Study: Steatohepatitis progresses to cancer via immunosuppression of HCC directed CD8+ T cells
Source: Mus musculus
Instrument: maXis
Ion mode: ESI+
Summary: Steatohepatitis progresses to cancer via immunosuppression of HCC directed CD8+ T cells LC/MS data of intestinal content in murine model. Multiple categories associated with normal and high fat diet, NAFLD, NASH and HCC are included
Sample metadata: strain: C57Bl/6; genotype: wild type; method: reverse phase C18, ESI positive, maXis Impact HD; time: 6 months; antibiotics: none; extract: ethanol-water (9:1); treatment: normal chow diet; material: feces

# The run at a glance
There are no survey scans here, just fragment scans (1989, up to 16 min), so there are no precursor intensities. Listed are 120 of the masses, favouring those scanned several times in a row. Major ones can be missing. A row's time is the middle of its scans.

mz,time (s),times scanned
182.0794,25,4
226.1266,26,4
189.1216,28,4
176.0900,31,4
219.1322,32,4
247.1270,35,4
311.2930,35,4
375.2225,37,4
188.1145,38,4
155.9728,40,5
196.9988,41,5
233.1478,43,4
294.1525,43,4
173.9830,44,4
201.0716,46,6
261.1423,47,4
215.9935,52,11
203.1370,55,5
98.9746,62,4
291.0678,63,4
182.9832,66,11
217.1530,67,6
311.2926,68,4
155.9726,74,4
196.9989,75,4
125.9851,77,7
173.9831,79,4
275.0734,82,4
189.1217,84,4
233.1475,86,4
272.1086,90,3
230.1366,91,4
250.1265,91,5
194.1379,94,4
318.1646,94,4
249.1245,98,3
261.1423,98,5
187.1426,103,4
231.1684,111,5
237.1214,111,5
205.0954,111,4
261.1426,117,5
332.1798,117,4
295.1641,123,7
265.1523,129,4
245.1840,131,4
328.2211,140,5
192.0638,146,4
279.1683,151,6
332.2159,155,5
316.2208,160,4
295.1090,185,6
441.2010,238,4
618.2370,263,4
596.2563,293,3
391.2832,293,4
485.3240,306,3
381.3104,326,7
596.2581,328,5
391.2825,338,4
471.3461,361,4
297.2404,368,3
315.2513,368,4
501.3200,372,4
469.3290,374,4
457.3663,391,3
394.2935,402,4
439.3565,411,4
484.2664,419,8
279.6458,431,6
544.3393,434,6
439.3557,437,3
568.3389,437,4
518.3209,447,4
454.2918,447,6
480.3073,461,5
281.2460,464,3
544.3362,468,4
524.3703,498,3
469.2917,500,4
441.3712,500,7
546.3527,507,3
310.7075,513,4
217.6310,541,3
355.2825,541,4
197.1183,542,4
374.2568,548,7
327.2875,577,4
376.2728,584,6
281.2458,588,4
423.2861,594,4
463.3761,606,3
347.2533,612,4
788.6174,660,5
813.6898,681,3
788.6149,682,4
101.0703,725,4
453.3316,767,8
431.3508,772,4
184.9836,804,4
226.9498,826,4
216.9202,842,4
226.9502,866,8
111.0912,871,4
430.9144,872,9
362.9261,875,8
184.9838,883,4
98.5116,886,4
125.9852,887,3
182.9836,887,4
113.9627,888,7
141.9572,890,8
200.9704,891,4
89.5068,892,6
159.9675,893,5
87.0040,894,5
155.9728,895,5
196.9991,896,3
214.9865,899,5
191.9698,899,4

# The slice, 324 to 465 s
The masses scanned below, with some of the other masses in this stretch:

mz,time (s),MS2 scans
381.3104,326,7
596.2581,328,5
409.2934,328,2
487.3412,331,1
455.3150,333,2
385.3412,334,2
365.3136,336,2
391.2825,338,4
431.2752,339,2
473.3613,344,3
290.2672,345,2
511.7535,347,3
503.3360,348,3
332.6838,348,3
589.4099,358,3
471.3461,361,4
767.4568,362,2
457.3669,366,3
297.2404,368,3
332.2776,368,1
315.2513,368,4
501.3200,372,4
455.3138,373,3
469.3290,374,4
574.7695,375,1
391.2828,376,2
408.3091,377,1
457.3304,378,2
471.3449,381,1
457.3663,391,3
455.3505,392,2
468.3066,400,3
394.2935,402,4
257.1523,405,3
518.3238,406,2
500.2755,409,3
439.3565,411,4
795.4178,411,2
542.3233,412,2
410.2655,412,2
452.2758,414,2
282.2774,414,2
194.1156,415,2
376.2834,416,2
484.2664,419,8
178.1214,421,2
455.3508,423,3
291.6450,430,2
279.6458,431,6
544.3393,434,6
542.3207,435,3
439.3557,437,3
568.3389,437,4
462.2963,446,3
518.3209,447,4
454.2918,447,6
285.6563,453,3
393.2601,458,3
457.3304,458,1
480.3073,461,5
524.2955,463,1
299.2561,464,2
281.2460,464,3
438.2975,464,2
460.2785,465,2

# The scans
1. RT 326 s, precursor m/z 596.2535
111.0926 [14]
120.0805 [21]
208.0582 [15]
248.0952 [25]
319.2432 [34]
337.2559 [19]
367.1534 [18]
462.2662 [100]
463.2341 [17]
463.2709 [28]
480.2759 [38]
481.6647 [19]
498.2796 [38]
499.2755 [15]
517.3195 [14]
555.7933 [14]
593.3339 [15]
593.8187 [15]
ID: Ion formula probably C26H46NO10S2+. Estimated probability 0.71. Class: Steroids and steroid derivatives.
Candidates for C26H45NO10S2 [M+H]+, with the chance of each:
- 3-Sulfocholyltaurine, CC(CCC(=O)NCCS(=O)(=O)O)C1CCC2C3C(O)CC4CC(OS(=O)(=O)O)CCC4(C)C3CC(O)C12C: 0.21
- CC(CCC(=O)NCCS(=O)(=O)O)C1CCC2C3C(OS(=O)(=O)O)CC4CC(O)CCC4(C)C3CC(O)C12C: 0.07
- CC(CCC(=O)NCCS(=O)(=O)O)C1CCC2C3C(OS(=O)(=O)O)C(O)C4CC(O)CCC4(C)C3CCC12C: 0.04
- not listed: 0.68
Annotated peaks:
- 248.0952 C10H18NO4S+
- 208.0582 C10H10NO4+
- 120.0805 C8H10N+

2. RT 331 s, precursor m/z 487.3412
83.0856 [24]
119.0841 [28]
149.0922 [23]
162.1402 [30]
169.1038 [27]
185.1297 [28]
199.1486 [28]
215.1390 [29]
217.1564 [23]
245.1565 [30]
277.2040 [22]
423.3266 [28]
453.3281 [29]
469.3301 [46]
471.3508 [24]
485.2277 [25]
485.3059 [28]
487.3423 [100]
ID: Ion formula probably C30H47O5+.

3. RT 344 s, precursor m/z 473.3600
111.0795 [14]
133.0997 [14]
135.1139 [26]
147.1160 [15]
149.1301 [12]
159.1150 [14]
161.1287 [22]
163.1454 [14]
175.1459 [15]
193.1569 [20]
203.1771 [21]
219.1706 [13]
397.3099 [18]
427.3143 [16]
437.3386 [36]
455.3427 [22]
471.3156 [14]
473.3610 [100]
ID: Ion formula C30H49O4+; adduct and structure open. Estimated probability 0.97.
Annotated peaks:
- 473.3610 C30H49O4+ precursor
- 437.3386 C30H45O2+ (2 H2O lost)
- 427.3143 C28H43O3+ (C2H6O lost)
- 397.3099 C27H41O2+ (C3H8O2 lost)
- 219.1706 C15H23O+
- 203.1771 C15H23+
- 193.1569 C13H21O+
- 175.1459 C13H19+
- 163.1454 C12H19+
- 159.1150 C12H15+
- 149.1301 C11H17+
- 147.1160 C11H15+
- 135.1139 C10H15+
- 133.0997 C10H13+
- 111.0795 C7H11O+

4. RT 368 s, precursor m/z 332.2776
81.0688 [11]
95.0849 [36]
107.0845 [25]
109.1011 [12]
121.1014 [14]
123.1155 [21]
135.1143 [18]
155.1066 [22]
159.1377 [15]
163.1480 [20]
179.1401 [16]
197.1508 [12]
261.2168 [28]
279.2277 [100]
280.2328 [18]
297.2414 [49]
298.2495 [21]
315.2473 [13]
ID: Likely formula C18H34O4 ([M+NH4]+, ion C18H38NO4+). Estimated probability 0.93.
Annotated peaks:
- 315.2473 C18H35O4+ (NH3 lost)
- 297.2414 C18H33O3+ (H2O + NH3 lost)
- 279.2277 C18H31O2+ (2 H2O + NH3 lost)
- 261.2168 C18H29O+
- 179.1401 C12H19O+
- 163.1480 C12H19+
- 159.1377 C9H19O2+
- 155.1066 C9H15O2+
- 135.1143 C10H15+
- 123.1155 C9H15+
- 121.1014 C9H13+
- 109.1011 C8H13+
- 107.0845 C8H11+
- 95.0849 C7H11+
- 81.0688 C6H9+

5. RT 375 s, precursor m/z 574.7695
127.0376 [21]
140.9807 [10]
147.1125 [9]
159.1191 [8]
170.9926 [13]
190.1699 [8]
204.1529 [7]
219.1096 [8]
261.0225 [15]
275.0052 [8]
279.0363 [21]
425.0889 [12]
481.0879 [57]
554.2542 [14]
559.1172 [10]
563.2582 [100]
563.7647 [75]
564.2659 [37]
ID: No formula scored well. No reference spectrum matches.

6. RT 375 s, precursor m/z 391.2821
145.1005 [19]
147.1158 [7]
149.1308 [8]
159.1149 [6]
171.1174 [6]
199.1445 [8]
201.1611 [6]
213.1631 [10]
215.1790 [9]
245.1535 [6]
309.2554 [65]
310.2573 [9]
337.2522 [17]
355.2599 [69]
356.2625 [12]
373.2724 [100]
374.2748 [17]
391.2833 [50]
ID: Level 3: C24H38O4 | [M+H]+ | 12-Ketolithocholic acid or isomer | CC(CCC(=O)O)C1CCC2C3CCC4CC(O)CCC4(C)C3CC(=O)C12C. Class: Lipids and lipid-like molecules / Steroids and steroid derivatives.
Annotated peaks:
- 391.2833 C24H39O4+ precursor
- 373.2724 C24H37O3+ (H2O lost)
- 355.2599 C24H35O2+ (2 H2O lost)
- 337.2522 C24H33O+ (3 H2O lost)
- 309.2554 C23H33+
- 245.1535 C16H21O2+
- 215.1790 C16H23+
- 213.1631 C16H21+
- 201.1611 C15H21+
- 199.1445 C15H19+
- 149.1308 C11H17+
- 145.1005 C11H13+

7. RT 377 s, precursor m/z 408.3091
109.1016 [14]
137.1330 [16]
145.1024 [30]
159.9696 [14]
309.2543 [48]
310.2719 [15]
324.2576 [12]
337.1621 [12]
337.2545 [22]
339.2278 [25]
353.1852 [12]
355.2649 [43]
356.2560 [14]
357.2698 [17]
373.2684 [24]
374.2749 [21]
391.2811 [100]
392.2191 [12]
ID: Comes out with scan 6, and together they fit one molecule, C24H38O4, as [M+H]+ there and [M+NH4]+ here. The ion is then C24H42NO4+.
Annotated peaks:
- 391.2811 C24H39O4+ (NH3 lost)
- 373.2684 C24H37O3+ (H2O + NH3 lost)
- 356.2560 C23H34NO2+
- 310.2719 C19H36NO2+ (C5H6O2 lost)
- 309.2543 C23H33+
- 137.1330 C10H17+
- 109.1016 C8H13+

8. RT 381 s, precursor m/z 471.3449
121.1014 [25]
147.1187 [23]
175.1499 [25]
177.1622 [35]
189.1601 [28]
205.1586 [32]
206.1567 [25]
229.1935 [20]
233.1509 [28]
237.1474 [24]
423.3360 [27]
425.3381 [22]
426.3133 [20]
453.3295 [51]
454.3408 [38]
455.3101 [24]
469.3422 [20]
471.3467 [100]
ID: Ion formula C30H47O4+; adduct and structure open. Estimated probability 0.99.
Candidates for C30H46O4 [M+H]+, with the chance of each:
- Gypsogenin, CC1(C)CCC2(C(=O)O)CCC3(C)C(=CCC4C5(C)CCC(O)C(C)(C=O)C5CCC43C)C2C1: 0.07
- CC1(C)CC2C3=CCC4C5(C)CCC(O)C(C)(CO)C5CCC4(C)C3(C)CCC2(C)C(=O)C1=O: 0.06
- enoxolone, CC1(C(=O)O)CCC2(C)CCC3(C)C(=CC(=O)C4C5(C)CCC(O)C(C)(C)C5CCC43C)C2C1: 0.05
- not listed: 0.82
Annotated peaks:
- 455.3101 C29H43O4+ (CH4 lost)
- 453.3295 C30H45O3+ (H2O lost)
- 425.3381 C29H45O2+ (CH2O2 lost)
- 237.1474 C14H21O3+
- 233.1509 C15H21O2+
- 229.1935 C17H25+
- 205.1586 C14H21O+
- 177.1622 C13H21+
- 121.1014 C9H13+

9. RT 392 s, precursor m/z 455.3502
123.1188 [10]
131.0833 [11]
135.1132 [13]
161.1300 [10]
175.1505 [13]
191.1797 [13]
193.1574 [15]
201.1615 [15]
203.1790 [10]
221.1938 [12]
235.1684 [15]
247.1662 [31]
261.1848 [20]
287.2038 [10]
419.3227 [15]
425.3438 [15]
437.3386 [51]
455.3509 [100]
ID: Ion formula C30H47O3+; adduct and structure open. Estimated probability 0.97.
Candidates for C30H46O3 [M+H]+, with the chance of each:
- 3-Hydroxy-11-ursen-28,13-olide, CC1CCC23CCC4(C)C5(C)CCC6C(C)(C)C(O)CCC6(C)C5C=CC4(OC2=O)C3C1C: 0.14
- 3alpha-hydroxyolean-11-en-28,13beta-olide, CC1(C)CCC23CCC4(C)C5(C)CCC6C(C)(C)C(O)CCC6(C)C5C=CC4(OC2=O)C3C1: 0.05
- not listed: 0.81
Annotated peaks:
- 455.3509 C30H47O3+ precursor
- 437.3386 C30H45O2+ (H2O lost)
- 419.3227 C30H43O+ (2 H2O lost)
- 261.1848 C17H25O2+
- 247.1662 C16H23O2+
- 235.1684 C15H23O2+
- 203.1790 C15H23+
- 201.1615 C15H21+
- 193.1574 C13H21O+
- 191.1797 C14H23+
- 161.1300 C12H17+
- 131.0833 C10H11+

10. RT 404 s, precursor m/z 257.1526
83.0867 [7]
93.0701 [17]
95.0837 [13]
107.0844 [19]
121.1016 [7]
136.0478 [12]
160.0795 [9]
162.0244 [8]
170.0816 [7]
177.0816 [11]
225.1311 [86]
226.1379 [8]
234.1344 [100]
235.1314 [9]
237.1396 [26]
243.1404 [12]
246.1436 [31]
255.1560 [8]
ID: Low-mass fragments fit 121.1016 C9H13+, 93.0701 C7H9+, 83.0867 C6H11+. No formula scored well. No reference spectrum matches.

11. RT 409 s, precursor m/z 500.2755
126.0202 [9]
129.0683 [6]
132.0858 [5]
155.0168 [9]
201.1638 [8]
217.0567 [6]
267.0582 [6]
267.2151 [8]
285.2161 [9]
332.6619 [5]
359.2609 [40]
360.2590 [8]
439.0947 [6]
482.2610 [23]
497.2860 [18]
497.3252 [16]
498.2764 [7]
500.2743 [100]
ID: Ion formula probably C25H43NO7P+.

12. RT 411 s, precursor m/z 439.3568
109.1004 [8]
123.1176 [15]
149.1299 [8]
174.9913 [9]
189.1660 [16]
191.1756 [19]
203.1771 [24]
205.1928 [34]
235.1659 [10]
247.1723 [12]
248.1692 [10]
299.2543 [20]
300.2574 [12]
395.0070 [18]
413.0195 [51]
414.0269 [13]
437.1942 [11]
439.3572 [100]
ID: Ion formula C30H47O2+; adduct and structure open. This scan alone may not settle the call.

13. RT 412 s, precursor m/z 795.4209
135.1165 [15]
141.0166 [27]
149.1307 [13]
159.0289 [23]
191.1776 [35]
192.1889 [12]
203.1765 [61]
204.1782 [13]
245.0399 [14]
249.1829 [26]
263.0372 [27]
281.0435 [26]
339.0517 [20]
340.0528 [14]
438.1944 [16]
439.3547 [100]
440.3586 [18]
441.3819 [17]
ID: Tentatively Betavulgaroside IV, CC1(C)CCC2(C(=O)O)CCC3(C)C(=CCC4C5(C)CCC(OC6OC(C(=O)O)C(O)C(OC(OCC(=O)O)C(O)C(=O)O)C6O)C(C)(C)C5CCC43C)C2C1 or a related isomer (C41H62O15, [M+H]+). This scan alone may not settle the call. Estimated probability 0.62.
Annotated peaks:
- 439.3547 C30H47O2+
- 339.0517 C11H15O12+
- 281.0435 C16H9O5+
- 263.0372 C9H11O9+
- 249.1829 C16H25O2+
- 245.0399 C13H9O5+
- 203.1765 C15H23+
- 191.1776 C14H23+
- 159.0289 C6H7O5+
- 149.1307 C11H17+
- 141.0166 C6H5O4+
- 135.1165 C10H15+

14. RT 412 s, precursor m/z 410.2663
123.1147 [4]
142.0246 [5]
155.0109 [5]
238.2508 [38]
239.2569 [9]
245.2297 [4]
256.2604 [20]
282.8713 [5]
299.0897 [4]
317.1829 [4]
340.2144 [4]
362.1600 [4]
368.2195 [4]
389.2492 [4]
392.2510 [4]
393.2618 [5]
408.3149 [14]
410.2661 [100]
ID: Tentatively the lipid LPE O-14:1 (C19H40NO6P, [M+H]+). Estimated probability 0.65.
Annotated peaks:
- 410.2661 C19H41NO6P+ precursor
- 392.2510 C19H39NO5P+ (H2O lost)
- 368.2195 C16H35NO6P+ (C3H6 lost)
- 317.1829 C16H30O4P+
- 256.2604 C16H34NO+
- 238.2508 C16H32N+
- 142.0246 C2H9NO4P+
- 123.1147 C9H15+

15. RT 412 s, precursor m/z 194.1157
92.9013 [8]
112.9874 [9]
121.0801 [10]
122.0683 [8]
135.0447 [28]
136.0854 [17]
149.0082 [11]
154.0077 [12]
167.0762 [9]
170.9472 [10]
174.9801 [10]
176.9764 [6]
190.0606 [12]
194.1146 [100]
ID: Ion formula probably C11H16NO2+. This scan alone may not settle the call.

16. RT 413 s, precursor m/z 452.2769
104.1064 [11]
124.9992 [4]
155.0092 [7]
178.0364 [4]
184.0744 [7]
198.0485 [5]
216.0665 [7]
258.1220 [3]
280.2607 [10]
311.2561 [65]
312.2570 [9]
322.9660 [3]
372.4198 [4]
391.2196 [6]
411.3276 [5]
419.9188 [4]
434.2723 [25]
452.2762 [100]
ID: Ion formula probably C21H43NO7P+. Estimated probability 0.79.
Annotated peaks:
- 452.2762 C21H43NO7P+ precursor
- 391.2196 C19H36O6P+ (C2H7NO lost)
- 311.2561 C19H35O3+
- 280.2607 C18H34NO+
- 155.0092 C3H8O5P+
- 124.9992 C2H6O4P+
- 104.1064 C5H14NO+

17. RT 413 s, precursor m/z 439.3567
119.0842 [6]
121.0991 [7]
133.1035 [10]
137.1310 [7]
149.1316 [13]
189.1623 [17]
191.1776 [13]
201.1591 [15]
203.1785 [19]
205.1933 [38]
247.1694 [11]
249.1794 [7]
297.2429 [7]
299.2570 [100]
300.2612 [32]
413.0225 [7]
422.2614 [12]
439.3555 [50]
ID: Ion formula C30H47O2+; adduct and structure open.

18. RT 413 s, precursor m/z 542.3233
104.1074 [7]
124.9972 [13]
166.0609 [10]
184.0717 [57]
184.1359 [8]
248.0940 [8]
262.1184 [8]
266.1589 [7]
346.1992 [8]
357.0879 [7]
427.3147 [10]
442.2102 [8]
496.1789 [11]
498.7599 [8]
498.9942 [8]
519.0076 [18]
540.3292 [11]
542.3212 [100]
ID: Ion formula probably C28H49NO7P+. Estimated probability 0.61. Class: Glycerophospholipids.
Annotated peaks:
- 542.3212 C28H49NO7P+ precursor
- 184.0717 C5H15NO4P+
- 166.0609 C5H13NO3P+
- 124.9972 C2H6O4P+
- 104.1074 C5H14NO+

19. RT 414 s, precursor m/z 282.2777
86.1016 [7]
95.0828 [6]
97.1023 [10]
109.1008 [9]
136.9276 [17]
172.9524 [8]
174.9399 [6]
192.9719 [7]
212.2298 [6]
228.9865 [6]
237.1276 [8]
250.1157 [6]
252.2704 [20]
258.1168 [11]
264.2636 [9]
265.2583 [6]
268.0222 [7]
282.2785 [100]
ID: Ion formula probably C18H36NO+.

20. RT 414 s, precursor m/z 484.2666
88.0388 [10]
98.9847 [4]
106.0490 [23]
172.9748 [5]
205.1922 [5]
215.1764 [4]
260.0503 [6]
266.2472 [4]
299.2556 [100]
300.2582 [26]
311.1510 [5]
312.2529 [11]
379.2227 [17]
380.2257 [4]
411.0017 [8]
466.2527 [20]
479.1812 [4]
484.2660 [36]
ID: Tentatively the lipid LPS 15:0 (C21H42NO9P, [M+H]+). Estimated probability 0.52.
Annotated peaks:
- 484.2660 C21H43NO9P+ precursor
- 466.2527 C21H41NO8P+ (H2O lost)
- 379.2227 C18H36O6P+
- 312.2529 C18H34NO3+
- 299.2556 C18H35O3+
- 266.2472 C17H32NO+
- 205.1922 C15H25+
- 106.0490 C3H8NO3+
- 98.9847 H4O4P+
- 88.0388 C3H6NO2+

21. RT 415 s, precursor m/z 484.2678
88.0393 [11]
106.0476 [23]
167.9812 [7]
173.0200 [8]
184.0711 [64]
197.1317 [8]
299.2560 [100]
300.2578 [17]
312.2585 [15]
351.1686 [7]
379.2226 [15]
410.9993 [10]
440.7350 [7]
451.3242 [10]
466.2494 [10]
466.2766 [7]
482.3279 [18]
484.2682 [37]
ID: Tentatively the lipid LPS 15:0 (C21H42NO9P, [M+H]+). Estimated probability 0.62.
Annotated peaks:
- 484.2682 C21H43NO9P+ precursor
- 466.2494 C21H41NO8P+ (H2O lost)
- 379.2226 C18H36O6P+
- 351.1686 C19H28O4P+
- 299.2560 C18H35O3+
- 197.1317 C15H17+
- 184.0711 C5H15NO4P+
- 106.0476 C3H8NO3+
- 88.0393 C3H6NO2+

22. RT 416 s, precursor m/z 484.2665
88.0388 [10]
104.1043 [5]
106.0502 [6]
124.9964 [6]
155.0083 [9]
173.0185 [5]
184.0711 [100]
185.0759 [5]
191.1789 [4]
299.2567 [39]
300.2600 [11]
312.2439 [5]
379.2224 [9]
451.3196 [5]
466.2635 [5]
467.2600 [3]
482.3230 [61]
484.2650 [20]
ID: Tentatively the lipid LPS 15:0 (C21H42NO9P, [M+H]+). Estimated probability 0.64.
Annotated peaks:
- 484.2650 C21H43NO9P+ precursor
- 379.2224 C18H36O6P+
- 299.2567 C18H35O3+
- 184.0711 C5H15NO4P+
- 173.0185 C3H10O6P+
- 155.0083 C3H8O5P+
- 106.0502 C3H8NO3+
- 104.1043 C5H14NO+
- 88.0388 C3H6NO2+

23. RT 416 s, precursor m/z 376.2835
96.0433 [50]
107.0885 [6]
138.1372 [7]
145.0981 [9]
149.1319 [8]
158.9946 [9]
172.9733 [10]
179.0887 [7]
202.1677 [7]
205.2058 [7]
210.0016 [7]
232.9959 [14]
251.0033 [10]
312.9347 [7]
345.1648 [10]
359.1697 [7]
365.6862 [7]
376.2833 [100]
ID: Ion formula probably C23H38NO3+.

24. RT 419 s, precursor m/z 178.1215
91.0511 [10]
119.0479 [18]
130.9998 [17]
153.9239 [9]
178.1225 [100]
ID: Ion formula C11H16NO+; adduct and structure open.

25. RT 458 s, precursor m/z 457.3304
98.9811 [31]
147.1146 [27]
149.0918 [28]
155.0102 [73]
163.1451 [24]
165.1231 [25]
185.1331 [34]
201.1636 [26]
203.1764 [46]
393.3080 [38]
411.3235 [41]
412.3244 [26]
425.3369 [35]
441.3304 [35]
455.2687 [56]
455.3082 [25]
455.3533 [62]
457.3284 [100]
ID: Ion formula probably C29H45O4+. This scan alone may not settle the call. Some main peaks are unassigned, so the spectrum may be mixed.

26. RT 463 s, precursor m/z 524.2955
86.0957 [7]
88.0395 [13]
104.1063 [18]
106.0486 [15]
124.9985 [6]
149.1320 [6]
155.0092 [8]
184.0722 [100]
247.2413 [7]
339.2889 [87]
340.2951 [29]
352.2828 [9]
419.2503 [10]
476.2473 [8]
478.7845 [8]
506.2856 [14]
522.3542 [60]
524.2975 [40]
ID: Likely formula C24H46NO9P ([M+H]+, ion C24H47NO9P+). Estimated probability 0.96. Class: Glycerophospholipids.
Annotated peaks:
- 524.2975 C24H47NO9P+ precursor
- 506.2856 C24H45NO8P+ (H2O lost)
- 419.2503 C21H40O6P+
- 352.2828 C21H38NO3+
- 339.2889 C21H39O3+
- 247.2413 C18H31+
- 155.0092 C3H8O5P+
- 149.1320 C11H17+
- 124.9985 C2H6O4P+
- 106.0486 C3H8NO3+
- 104.1063 C5H14NO+
- 88.0395 C3H6NO2+
- 86.0957 C5H12N+

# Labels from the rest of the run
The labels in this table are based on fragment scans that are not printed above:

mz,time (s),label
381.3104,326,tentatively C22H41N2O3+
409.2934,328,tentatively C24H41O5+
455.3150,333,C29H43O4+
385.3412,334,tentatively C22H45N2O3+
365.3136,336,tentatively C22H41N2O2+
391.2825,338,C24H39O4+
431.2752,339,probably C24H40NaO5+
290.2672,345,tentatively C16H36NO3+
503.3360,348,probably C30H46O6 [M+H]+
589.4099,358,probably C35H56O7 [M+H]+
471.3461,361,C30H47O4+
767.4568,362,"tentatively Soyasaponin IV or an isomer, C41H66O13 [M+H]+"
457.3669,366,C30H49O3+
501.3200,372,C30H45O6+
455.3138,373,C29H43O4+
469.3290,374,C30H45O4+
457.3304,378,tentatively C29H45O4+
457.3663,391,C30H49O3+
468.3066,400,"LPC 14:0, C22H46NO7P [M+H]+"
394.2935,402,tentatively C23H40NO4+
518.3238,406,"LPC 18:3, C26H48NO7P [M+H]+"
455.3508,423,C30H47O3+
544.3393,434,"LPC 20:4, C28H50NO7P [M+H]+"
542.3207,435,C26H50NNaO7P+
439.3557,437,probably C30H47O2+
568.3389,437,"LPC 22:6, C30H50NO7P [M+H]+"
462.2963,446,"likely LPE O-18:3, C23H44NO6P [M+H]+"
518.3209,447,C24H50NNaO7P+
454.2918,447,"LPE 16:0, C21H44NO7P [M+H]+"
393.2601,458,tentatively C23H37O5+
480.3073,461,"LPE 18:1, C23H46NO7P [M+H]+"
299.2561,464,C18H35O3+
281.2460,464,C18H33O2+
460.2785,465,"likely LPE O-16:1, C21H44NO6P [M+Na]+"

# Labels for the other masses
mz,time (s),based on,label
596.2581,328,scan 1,tentatively C26H46NO10S2+
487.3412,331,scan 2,tentatively C30H47O5+
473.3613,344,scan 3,C30H49O4+
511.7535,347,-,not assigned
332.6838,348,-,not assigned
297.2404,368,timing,probably [M+H-H2O]+ of the molecule that gives 332.2776 (C18H34O4)
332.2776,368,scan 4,probably C18H34O4 [M+NH4]+
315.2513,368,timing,probably [M+H]+ of the molecule that gives 332.2776 (C18H34O4)
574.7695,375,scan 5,not assigned
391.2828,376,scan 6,"tentatively 12-Ketolithocholic acid or an isomer, C24H38O4 [M+H]+"
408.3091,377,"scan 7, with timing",probably [M+NH4]+ of the molecule that gives 391.2828 (tentatively 12-Ketolithocholic acid or an isomer)
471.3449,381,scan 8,C30H47O4+
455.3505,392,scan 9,C30H47O3+
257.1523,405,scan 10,not assigned
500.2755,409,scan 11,tentatively C25H43NO7P+
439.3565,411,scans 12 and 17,probably C30H47O2+
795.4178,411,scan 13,"tentatively Betavulgaroside IV or an isomer, C41H62O15 [M+H]+"
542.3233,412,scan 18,tentatively C28H49NO7P+
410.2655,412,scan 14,"tentatively LPE O-14:1, C19H40NO6P [M+H]+"
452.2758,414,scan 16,tentatively C21H43NO7P+
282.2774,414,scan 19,tentatively C18H36NO+
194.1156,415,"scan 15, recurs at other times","tentatively C11H16NO2+ (perhaps background, or a peak's tail)"
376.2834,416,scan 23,tentatively C23H38NO3+
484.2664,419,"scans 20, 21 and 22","tentatively LPS 15:0, C21H42NO9P [M+H]+"
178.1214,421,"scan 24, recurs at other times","probably C11H16NO+ (perhaps background, or a peak's tail)"
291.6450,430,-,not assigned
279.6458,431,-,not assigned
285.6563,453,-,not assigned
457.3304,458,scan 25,tentatively C29H45O4+ (the spectrum may be mixed)
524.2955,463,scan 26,probably C24H46NO9P [M+H]+
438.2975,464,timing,probably [M+H]+ of the molecule that gives 460.2785 (likely LPE O-16:1)

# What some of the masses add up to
- At 368 s, 3 masses probably come from one molecule, C18H34O4: 332.2776 [M+NH4]+, 315.2513 [M+H]+ and 297.2404 [M+H-H2O]+.
- At 376 s, 2 masses probably come from one molecule, tentatively 12-Ketolithocholic acid or an isomer (C24H38O4): 391.2828 [M+H]+ and 408.3091 [M+NH4]+.
- At 465 s, 2 masses probably come from one molecule, likely LPE O-16:1 (C21H44NO6P): 460.2785 [M+Na]+ and 438.2975 [M+H]+.